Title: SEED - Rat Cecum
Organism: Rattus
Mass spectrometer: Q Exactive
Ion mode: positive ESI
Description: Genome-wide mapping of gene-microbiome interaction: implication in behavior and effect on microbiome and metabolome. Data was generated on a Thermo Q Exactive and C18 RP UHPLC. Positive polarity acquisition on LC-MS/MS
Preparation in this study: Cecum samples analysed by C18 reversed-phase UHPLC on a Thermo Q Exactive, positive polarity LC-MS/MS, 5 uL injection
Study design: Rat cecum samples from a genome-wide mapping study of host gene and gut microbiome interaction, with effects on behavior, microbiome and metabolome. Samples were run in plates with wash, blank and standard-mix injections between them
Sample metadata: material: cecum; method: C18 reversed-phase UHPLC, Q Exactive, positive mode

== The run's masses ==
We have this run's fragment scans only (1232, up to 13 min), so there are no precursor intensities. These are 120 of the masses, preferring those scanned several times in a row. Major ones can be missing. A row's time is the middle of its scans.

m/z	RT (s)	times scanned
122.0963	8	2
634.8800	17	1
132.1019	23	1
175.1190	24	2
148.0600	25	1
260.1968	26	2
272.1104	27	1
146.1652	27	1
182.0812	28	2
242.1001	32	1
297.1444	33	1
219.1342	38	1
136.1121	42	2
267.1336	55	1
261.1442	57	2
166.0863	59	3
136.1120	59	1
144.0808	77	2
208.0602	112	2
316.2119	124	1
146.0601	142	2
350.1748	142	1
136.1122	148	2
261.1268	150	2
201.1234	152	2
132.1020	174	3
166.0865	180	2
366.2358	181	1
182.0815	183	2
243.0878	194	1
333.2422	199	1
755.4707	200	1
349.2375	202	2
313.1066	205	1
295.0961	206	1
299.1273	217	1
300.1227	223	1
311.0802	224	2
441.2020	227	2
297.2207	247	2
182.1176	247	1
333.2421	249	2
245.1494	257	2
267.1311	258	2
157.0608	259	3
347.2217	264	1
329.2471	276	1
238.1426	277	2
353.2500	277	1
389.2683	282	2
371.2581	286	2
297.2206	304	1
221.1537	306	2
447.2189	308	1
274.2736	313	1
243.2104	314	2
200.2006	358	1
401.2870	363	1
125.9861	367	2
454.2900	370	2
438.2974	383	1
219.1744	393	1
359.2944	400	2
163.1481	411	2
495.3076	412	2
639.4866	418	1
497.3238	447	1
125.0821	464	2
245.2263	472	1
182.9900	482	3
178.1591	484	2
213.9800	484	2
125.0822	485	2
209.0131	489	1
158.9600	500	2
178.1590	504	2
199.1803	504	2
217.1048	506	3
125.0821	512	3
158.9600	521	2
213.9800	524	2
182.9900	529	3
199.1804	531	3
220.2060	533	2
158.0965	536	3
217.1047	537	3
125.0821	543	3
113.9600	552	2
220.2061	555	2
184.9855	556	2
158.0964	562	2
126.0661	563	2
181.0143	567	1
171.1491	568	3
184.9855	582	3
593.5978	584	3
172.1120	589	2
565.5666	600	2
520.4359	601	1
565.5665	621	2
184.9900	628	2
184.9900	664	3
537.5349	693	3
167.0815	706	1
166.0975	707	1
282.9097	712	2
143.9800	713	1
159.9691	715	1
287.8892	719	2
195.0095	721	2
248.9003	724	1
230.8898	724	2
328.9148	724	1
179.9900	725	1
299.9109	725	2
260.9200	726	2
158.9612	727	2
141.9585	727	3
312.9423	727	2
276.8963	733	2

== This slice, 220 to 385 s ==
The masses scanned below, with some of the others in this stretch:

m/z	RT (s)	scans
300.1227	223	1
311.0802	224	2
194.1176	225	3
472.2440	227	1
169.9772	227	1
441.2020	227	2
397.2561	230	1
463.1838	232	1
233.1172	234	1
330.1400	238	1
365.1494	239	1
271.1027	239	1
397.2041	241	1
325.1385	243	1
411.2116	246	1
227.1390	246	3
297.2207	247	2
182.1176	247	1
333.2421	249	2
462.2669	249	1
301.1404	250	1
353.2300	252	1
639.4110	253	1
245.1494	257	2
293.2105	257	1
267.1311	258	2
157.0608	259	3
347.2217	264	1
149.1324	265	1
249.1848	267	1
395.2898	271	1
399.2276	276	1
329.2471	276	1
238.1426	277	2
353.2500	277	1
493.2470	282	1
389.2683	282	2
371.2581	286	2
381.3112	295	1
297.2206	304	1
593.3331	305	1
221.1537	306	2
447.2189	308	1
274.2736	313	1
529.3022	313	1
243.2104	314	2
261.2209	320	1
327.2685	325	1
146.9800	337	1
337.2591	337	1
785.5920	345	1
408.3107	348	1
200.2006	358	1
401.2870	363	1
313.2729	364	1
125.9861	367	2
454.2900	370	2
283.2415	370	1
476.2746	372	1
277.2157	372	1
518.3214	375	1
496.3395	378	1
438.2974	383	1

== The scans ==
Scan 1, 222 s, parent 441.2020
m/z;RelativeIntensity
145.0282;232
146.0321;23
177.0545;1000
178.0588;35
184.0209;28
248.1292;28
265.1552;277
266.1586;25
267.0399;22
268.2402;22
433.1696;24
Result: Diferuloyl putrescine, C24H28N2O6, [M+H]+, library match (level 2). SMILES COc1cc(C=CC(=O)NCCCCNC(=O)C=Cc2ccc(O)c(OC)c2)ccc1O.
Peak formulas, by exact mass:
m/z 265.1552 C14H21N2O3+ (*NCCCCNC(=O)C=Cc1ccc(O)c(OC)c1)
m/z 248.1292 C14H18NO3+ (*CCCCNC(=O)C=Cc1ccc(O)c(OC)c1)
m/z 177.0545 C10H9O3+ feruloyl acylium
m/z 145.0282 C9H5O2+

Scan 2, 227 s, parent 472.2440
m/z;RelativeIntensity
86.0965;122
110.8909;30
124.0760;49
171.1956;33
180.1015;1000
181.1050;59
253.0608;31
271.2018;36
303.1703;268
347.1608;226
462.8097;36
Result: Low-mass fragments fit 86.0965 C5H12N+. Ranked ion formulas (unconfirmed): C25H34N3O6+ 0.43. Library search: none.

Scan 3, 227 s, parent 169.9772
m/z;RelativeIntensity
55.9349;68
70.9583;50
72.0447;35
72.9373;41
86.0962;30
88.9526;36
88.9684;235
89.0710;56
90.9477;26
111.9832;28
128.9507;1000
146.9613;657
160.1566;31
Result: Likely inorganic or metal-containing ion.

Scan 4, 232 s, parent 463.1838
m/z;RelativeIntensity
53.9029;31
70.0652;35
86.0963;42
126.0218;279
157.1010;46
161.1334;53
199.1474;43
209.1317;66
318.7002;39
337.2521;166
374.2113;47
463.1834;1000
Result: Elutes with scan 1, and the two masses fit one molecule, C24H28N2O6, as [M+H]+ there and [M+Na]+ here. [M+Na]+ of C24H28N2O6; best candidate, uncertain: Diferuloyl putrescine, COc1cc(C=CC(=O)NCCCCNC(=O)C=Cc2ccc(O)c(OC)c2)ccc1O. Likely class: Cinnamic acids and derivatives. This ion alone may not settle the call.
Peak formulas, by exact mass:
m/z 463.1834 precursor
m/z 209.1317 C16H17+
m/z 199.1474 C15H19+
m/z 161.1334 C12H17+
m/z 157.1010 C12H13+
m/z 86.0963 C5H12N+
m/z 70.0652 C4H8N+

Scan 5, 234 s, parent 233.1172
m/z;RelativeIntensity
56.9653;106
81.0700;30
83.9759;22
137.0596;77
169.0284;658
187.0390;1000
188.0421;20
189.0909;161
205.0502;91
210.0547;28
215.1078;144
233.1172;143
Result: Likely calcium adduct ion: CaC8H21N2O3+.

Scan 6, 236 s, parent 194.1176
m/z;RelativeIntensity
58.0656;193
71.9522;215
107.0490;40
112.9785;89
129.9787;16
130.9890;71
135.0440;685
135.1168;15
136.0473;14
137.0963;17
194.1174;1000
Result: Likely formula C11H16NO2 ([M]+, ion C11H16NO2+).
Candidates for C11H16NO2 [M]+, with the chance of each:
(4-carboxyphenyl)methyl-trimethylazanium, C[N+](C)(C)Cc1ccc(C(=O)O)cc1 (48%)
(3-carboxyphenyl)methyl-trimethylazanium, C[N+](C)(C)Cc1cccc(C(=O)O)c1 (3%)
not listed (49%)
Peak formulas, by exact mass:
m/z 194.1174 precursor
m/z 135.0440 C8H7O2+ (loss of C3H9N)
m/z 107.0490 C7H7O+ (loss of C4H9NO)
m/z 58.0656 C3H8N+

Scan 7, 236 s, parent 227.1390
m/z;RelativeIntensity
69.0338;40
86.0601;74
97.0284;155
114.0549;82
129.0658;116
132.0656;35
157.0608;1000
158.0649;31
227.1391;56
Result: [M+H]+ of C11H18N2O3, probably pentobarbital, CCCC(C)C1(CC)C(=O)NC(=O)NC1=O.
Candidates for C11H18N2O3 [M+H]+, with the chance of each:
pentobarbital, CCCC(C)C1(CC)C(=O)NC(=O)NC1=O (74%)
not listed (26%)
Peak formulas, by exact mass:
m/z 227.1391 precursor
m/z 157.0608 C6H9N2O3+ (*C1(CC)C(=O)NC(=O)NC1=O)
m/z 129.0658 C5H9N2O2+ (loss of C6H10O)
m/z 114.0549 C5H8NO2+
m/z 97.0284 C5H5O2+
m/z 86.0601 C4H8NO+

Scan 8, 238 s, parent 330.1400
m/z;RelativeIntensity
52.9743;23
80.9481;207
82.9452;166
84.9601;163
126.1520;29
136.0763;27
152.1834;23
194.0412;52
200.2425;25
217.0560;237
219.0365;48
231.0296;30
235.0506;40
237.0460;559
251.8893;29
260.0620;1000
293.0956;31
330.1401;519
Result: Likely formula C6H8N2O3 ([2M+NH4]+, ion C12H20N5O6+). This ion alone may not settle the call.
Peak formulas, by exact mass:
m/z 330.1401 precursor
m/z 260.0620 C7H10N5O6+ (loss of C5H10)
m/z 219.0365 C5H7N4O6+
m/z 217.0560 C6H9N4O5+
m/z 194.0412 C4H8N3O6+

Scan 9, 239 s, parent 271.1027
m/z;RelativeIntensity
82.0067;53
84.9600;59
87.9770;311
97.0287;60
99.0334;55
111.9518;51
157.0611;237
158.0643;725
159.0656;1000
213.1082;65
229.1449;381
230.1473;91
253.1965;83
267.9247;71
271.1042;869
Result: Low-mass fragments fit 157.0611 C6H9N2O3+. No formula scored well. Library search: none.

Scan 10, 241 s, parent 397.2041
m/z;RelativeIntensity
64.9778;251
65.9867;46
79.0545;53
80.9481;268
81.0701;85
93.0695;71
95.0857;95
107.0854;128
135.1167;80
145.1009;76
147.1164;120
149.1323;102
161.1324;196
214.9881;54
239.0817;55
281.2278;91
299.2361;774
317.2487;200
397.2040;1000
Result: Best ion formula, uncertain: C21H33O5S+.
Candidates for C21H32O5S [M+H]+, with the chance of each:
CC(=O)C1=CCC2C3CCC4CC(OS(=O)(=O)O)CCC4(C)C3CCC12C (in silico) (7%)
CC(=O)C1CCC2C3CC=C4CCC(OS(=O)(=O)O)CC4(C)C3CCC12C (6%)
CC(=O)C1CCC2C3CCC4CCCC5(OS(=O)(=O)O5)C4(C)C3CCC12C (3%)
not listed (84%)
Peak formulas, by exact mass:
m/z 397.2040 precursor
m/z 317.2487 C21H33O2+ (loss of SO3)
m/z 299.2361 C21H31O+ (loss of H2O4S)
m/z 161.1324 C12H17+
m/z 149.1323 C11H17+
m/z 147.1164 C11H15+
m/z 145.1009 C11H13+
m/z 135.1167 C10H15+
m/z 107.0854 C8H11+
m/z 95.0857 C7H11+
m/z 93.0695 C7H9+
m/z 81.0701 C6H9+
m/z 79.0545 C6H7+

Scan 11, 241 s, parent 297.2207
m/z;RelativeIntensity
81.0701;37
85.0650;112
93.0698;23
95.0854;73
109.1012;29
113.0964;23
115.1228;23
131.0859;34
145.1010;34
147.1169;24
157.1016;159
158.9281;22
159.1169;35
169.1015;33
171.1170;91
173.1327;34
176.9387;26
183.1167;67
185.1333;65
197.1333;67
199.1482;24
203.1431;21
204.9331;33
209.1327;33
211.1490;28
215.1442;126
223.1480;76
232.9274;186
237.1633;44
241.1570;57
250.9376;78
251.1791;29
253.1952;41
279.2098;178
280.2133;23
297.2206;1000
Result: Ion formula C21H29O+; adduct and structure open. May be an in-source fragment.
Peak formulas, by exact mass:
m/z 297.2206 precursor
m/z 279.2098 C21H27+ (loss of H2O)
m/z 253.1952 C19H25+ (loss of C2H4O)
m/z 251.1791 C19H23+ (loss of C2H6O)
m/z 237.1633 C18H21+ (loss of C3H8O)
m/z 223.1480 C17H19+ (loss of C4H10O)
m/z 211.1490 C16H19+ (loss of C5H10O)
m/z 209.1327 C16H17+ (loss of C5H12O)
m/z 203.1431 C14H19O+ (loss of C7H10)
m/z 199.1482 C15H19+ (loss of C6H10O)
m/z 197.1333 C15H17+
m/z 185.1333 C14H17+
m/z 183.1167 C14H15+
m/z 173.1327 C13H17+
m/z 171.1170 C13H15+
m/z 169.1015 C13H13+
m/z 159.1169 C12H15+
m/z 157.1016 C12H13+
m/z 147.1169 C11H15+
m/z 145.1010 C11H13+
m/z 131.0859 C10H11+
m/z 113.0964 C7H13O+
m/z 109.1012 C8H13+
m/z 95.0854 C7H11+
m/z 93.0698 C7H9+
m/z 85.0650 C5H9O+
m/z 81.0701 C6H9+

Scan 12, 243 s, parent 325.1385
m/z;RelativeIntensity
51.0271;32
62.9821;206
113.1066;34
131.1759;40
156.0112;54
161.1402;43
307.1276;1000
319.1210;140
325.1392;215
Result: Precursor loses H2O to 307.1276. Ranked ion formulas (unconfirmed): C15H21N2O6+ 0.74. The first would be C15H20N2O6 as [M+H]+. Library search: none.

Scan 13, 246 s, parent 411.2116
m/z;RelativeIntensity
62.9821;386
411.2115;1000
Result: Best ion formula, uncertain: C24H31N2O2S+. This scan alone may not settle the call.

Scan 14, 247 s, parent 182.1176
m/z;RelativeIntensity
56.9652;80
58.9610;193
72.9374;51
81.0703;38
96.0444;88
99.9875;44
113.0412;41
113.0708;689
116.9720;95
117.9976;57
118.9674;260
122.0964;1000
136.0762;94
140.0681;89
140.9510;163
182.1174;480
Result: Likely formula C10H15NO2 ([M+H]+, ion C10H16NO2+).

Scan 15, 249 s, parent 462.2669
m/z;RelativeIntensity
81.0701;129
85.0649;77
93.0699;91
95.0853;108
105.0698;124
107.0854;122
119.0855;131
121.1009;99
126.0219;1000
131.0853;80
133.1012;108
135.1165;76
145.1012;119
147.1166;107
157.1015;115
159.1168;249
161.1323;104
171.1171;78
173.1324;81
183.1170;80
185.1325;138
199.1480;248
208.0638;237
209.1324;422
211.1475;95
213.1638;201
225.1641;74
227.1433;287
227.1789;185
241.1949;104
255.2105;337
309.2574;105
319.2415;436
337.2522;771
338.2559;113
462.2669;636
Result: Best ion formula, uncertain: C26H40NO4S+.
Peak formulas, by exact mass:
m/z 462.2669 precursor
m/z 337.2522 C24H33O+
m/z 319.2415 C24H31+
m/z 309.2574 C23H33+
m/z 255.2105 C19H27+
m/z 241.1949 C18H25+
m/z 227.1789 C17H23+
m/z 227.1433 C16H19O+
m/z 225.1641 C17H21+
m/z 213.1638 C16H21+
m/z 211.1475 C16H19+
m/z 209.1324 C16H17+
m/z 208.0638 C7H14NO4S+
m/z 199.1480 C15H19+
m/z 185.1325 C14H17+
m/z 183.1170 C14H15+
m/z 173.1324 C13H17+
m/z 171.1171 C13H15+
m/z 161.1323 C12H17+
m/z 159.1168 C12H15+
m/z 157.1015 C12H13+
m/z 147.1166 C11H15+
m/z 145.1012 C11H13+
m/z 135.1165 C10H15+
m/z 133.1012 C10H13+
m/z 131.0853 C10H11+
m/z 126.0219 C2H8NO3S+
m/z 121.1009 C9H13+
m/z 119.0855 C9H11+
m/z 107.0854 C8H11+
m/z 105.0698 C8H9+
m/z 95.0853 C7H11+
m/z 93.0699 C7H9+
m/z 85.0649 C5H9O+
m/z 81.0701 C6H9+

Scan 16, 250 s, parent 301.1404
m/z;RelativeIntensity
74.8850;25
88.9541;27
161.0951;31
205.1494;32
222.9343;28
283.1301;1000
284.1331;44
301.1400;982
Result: Best ion formula, uncertain: C16H22NaO4+. This scan alone may not settle the call.
Peak formulas, by exact mass:
m/z 301.1400 precursor
m/z 283.1301 C16H20NaO3+ (loss of H2O)

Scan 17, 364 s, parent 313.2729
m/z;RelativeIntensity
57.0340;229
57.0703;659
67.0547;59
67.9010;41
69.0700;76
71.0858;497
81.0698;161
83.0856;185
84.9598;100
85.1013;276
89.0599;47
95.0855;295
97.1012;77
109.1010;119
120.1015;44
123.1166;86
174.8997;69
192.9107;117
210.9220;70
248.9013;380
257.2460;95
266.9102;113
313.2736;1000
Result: Ion formula C19H37O3+; adduct and structure open. May be an in-source fragment.
Peak formulas, by exact mass:
m/z 313.2736 precursor
m/z 123.1166 C9H15+
m/z 109.1010 C8H13+
m/z 97.1012 C7H13+
m/z 95.0855 C7H11+
m/z 85.1013 C6H13+
m/z 83.0856 C6H11+
m/z 81.0698 C6H9+
m/z 71.0858 C5H11+
m/z 69.0700 C5H9+
m/z 67.0547 C5H7+
m/z 57.0703 C4H9+
m/z 57.0340 C3H5O+

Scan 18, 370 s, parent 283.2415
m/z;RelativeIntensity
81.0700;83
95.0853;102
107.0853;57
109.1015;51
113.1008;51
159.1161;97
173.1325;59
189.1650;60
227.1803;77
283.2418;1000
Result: Ion formula C21H31+; adduct and structure open.
Peak formulas, by exact mass:
m/z 283.2418 precursor
m/z 227.1803 C17H23+ (loss of C4H8)
m/z 173.1325 C13H17+
m/z 159.1161 C12H15+
m/z 109.1015 C8H13+
m/z 107.0853 C8H11+
m/z 95.0853 C7H11+
m/z 81.0700 C6H9+

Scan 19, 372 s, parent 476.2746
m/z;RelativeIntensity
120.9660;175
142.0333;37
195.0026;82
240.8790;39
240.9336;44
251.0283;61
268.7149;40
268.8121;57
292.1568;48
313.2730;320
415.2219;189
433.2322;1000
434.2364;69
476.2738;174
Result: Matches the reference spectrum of LPE 16:0: C21H44NO7P, ion [M+Na]+. Branching and the place of the chain on the backbone are not determined.
Peak formulas, by exact mass:
m/z 476.2738 precursor
m/z 433.2322 C19H39NaO7P+ (loss of C2H5N)
m/z 415.2219 C19H37NaO6P+ (loss of C2H7NO)
m/z 313.2730 C19H37O3+
m/z 195.0026 C3H9NaO6P+

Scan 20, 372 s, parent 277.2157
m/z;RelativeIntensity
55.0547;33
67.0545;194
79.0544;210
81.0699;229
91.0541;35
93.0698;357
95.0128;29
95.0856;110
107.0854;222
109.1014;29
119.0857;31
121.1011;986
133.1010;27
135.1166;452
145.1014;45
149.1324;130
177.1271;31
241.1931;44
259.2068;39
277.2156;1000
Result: Ion formula C18H29O2+; adduct and structure open. Likely class: Fatty Acyls.
Peak formulas, by exact mass:
m/z 277.2156 precursor
m/z 149.1324 C11H17+
m/z 145.1014 C11H13+
m/z 135.1166 C10H15+
m/z 121.1011 C9H13+
m/z 107.0854 C8H11+
m/z 95.0856 C7H11+
m/z 93.0698 C7H9+
m/z 81.0699 C6H9+
m/z 79.0544 C6H7+
m/z 67.0545 C5H7+

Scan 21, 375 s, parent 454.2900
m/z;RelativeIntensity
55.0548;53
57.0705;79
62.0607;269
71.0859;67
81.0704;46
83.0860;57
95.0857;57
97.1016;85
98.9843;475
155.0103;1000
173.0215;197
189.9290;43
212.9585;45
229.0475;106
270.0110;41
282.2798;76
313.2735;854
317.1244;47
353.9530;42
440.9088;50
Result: Level 3: LPE 16:0 | C21H44NO7P | [M+H]+. Branching and the place of the chain on the backbone are not determined.
Peak formulas, by exact mass:
m/z 313.2735 C19H37O3+
m/z 282.2798 C18H36NO+
m/z 229.0475 C6H14O7P+
m/z 173.0215 C3H10O6P+
m/z 155.0103 C3H8O5P+
m/z 98.9843 H4O4P+
m/z 97.1016 C7H13+
m/z 95.0857 C7H11+
m/z 83.0860 C6H11+
m/z 81.0704 C6H9+
m/z 71.0859 C5H11+
m/z 62.0607 C2H8NO+
m/z 57.0705 C4H9+
m/z 55.0548 C4H7+

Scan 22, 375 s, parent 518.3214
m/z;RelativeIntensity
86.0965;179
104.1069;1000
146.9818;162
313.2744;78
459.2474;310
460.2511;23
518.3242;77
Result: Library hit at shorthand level: LPC 16:0 | C24H50NO7P | [M+Na]+.
Peak formulas, by exact mass:
m/z 518.3242 precursor
m/z 459.2474 C21H41NaO7P+ (loss of C3H9N)
m/z 313.2744 C19H37O3+
m/z 146.9818 C2H5NaO4P+
m/z 104.1069 C5H14NO+
m/z 86.0965 C5H12N+

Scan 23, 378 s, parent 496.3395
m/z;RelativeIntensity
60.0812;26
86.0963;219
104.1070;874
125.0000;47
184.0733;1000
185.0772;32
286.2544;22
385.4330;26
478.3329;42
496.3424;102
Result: Elutes with scan 22, and together they fit one molecule, C24H50NO7P, as [M+Na]+ there and [M+H]+ here. Level 3: LPC 16:0 | C24H50NO7P | [M+H]+. The spectrum gives chain length, not branching or attachment site.
Peak formulas, by exact mass:
m/z 496.3424 precursor
m/z 184.0733 C5H15NO4P+
m/z 125.0000 C2H6O4P+
m/z 104.1070 C5H14NO+
m/z 86.0963 C5H12N+

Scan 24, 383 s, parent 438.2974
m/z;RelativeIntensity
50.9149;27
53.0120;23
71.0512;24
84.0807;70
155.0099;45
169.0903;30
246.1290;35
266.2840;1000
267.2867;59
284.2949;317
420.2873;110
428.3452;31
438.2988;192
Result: [M+H]+ of LPE O-16:1, C21H44NO6P; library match, given at the level the spectrum supports. The chain is known only by its carbons and double bonds.
Peak formulas, by exact mass:
m/z 438.2988 precursor
m/z 420.2873 C21H43NO5P+ (loss of H2O)
m/z 284.2949 C18H38NO+
m/z 266.2840 C18H36N+
m/z 155.0099 C3H8O5P+
m/z 84.0807 C5H10N+

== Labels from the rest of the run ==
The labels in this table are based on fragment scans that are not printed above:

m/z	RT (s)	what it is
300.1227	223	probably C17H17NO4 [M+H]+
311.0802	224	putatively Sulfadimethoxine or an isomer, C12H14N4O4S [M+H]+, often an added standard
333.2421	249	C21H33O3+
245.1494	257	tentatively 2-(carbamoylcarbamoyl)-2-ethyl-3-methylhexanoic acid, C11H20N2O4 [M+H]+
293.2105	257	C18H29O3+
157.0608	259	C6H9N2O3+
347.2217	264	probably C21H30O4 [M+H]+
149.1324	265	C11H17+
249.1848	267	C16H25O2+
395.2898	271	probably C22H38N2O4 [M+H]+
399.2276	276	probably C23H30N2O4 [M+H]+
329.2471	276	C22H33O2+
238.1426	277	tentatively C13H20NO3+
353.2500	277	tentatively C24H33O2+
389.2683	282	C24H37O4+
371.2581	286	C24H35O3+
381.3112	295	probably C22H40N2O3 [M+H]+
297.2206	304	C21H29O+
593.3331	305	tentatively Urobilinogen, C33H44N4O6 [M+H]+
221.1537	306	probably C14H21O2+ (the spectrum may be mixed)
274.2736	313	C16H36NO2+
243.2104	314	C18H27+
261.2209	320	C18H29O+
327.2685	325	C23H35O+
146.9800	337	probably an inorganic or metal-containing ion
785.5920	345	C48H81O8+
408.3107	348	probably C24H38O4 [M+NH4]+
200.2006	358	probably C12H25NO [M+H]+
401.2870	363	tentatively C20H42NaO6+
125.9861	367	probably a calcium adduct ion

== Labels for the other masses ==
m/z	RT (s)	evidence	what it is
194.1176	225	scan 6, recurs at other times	probably C11H16NO2 [M]+ (perhaps background, or a peak's tail)
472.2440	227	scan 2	no label
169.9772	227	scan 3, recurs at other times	probably an inorganic or metal-containing ion (perhaps background, or a peak's tail)
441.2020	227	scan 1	putatively Diferuloyl putrescine, C24H28N2O6 [M+H]+
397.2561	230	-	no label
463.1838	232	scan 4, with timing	probably [M+Na]+ of the molecule that gives 441.2020 (putatively Diferuloyl putrescine)
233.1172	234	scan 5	probably a calcium adduct ion
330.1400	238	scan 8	probably C6H8N2O3 [2M+NH4]+
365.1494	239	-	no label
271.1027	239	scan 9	no label
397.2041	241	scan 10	tentatively C21H33O5S+
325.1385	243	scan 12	no label
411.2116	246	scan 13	tentatively C24H31N2O2S+
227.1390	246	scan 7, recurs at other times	likely pentobarbital, C11H18N2O3 [M+H]+ (perhaps background, or a peak's tail)
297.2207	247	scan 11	C21H29O+
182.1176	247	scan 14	probably C10H15NO2 [M+H]+
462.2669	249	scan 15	tentatively C26H40NO4S+
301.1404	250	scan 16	tentatively C16H22NaO4+
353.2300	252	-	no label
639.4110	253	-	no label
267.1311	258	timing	probably [M+Na]+ of the molecule that gives 245.1494 (C11H20N2O4)
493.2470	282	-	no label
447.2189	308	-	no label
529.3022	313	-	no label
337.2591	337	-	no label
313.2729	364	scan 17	C19H37O3+
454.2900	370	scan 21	LPE 16:0, C21H44NO7P [M+H]+
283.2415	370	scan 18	C21H31+
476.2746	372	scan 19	putatively LPE 16:0, C21H44NO7P [M+Na]+
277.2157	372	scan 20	C18H29O2+
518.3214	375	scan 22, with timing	probably [M+Na]+ of the molecule that gives 496.3395 (LPC 16:0)
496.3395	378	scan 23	LPC 16:0, C24H50NO7P [M+H]+
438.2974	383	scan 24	putatively LPE O-16:1, C21H44NO6P [M+H]+

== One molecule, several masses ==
- At 227 s, 2 masses probably come from one molecule, putatively Diferuloyl putrescine (C24H28N2O6): 441.2020 [M+H]+ and 463.1838 [M+Na]+.
- At 257 s, 2 masses probably come from one molecule, tentatively 2-(carbamoylcarbamoyl)-2-ethyl-3-methylhexanoic acid (C11H20N2O4): 245.1494 [M+H]+ and 267.1311 [M+Na]+.
- At 378 s, 2 masses probably come from one molecule, LPC 16:0 (C24H50NO7P): 496.3395 [M+H]+ and 518.3214 [M+Na]+.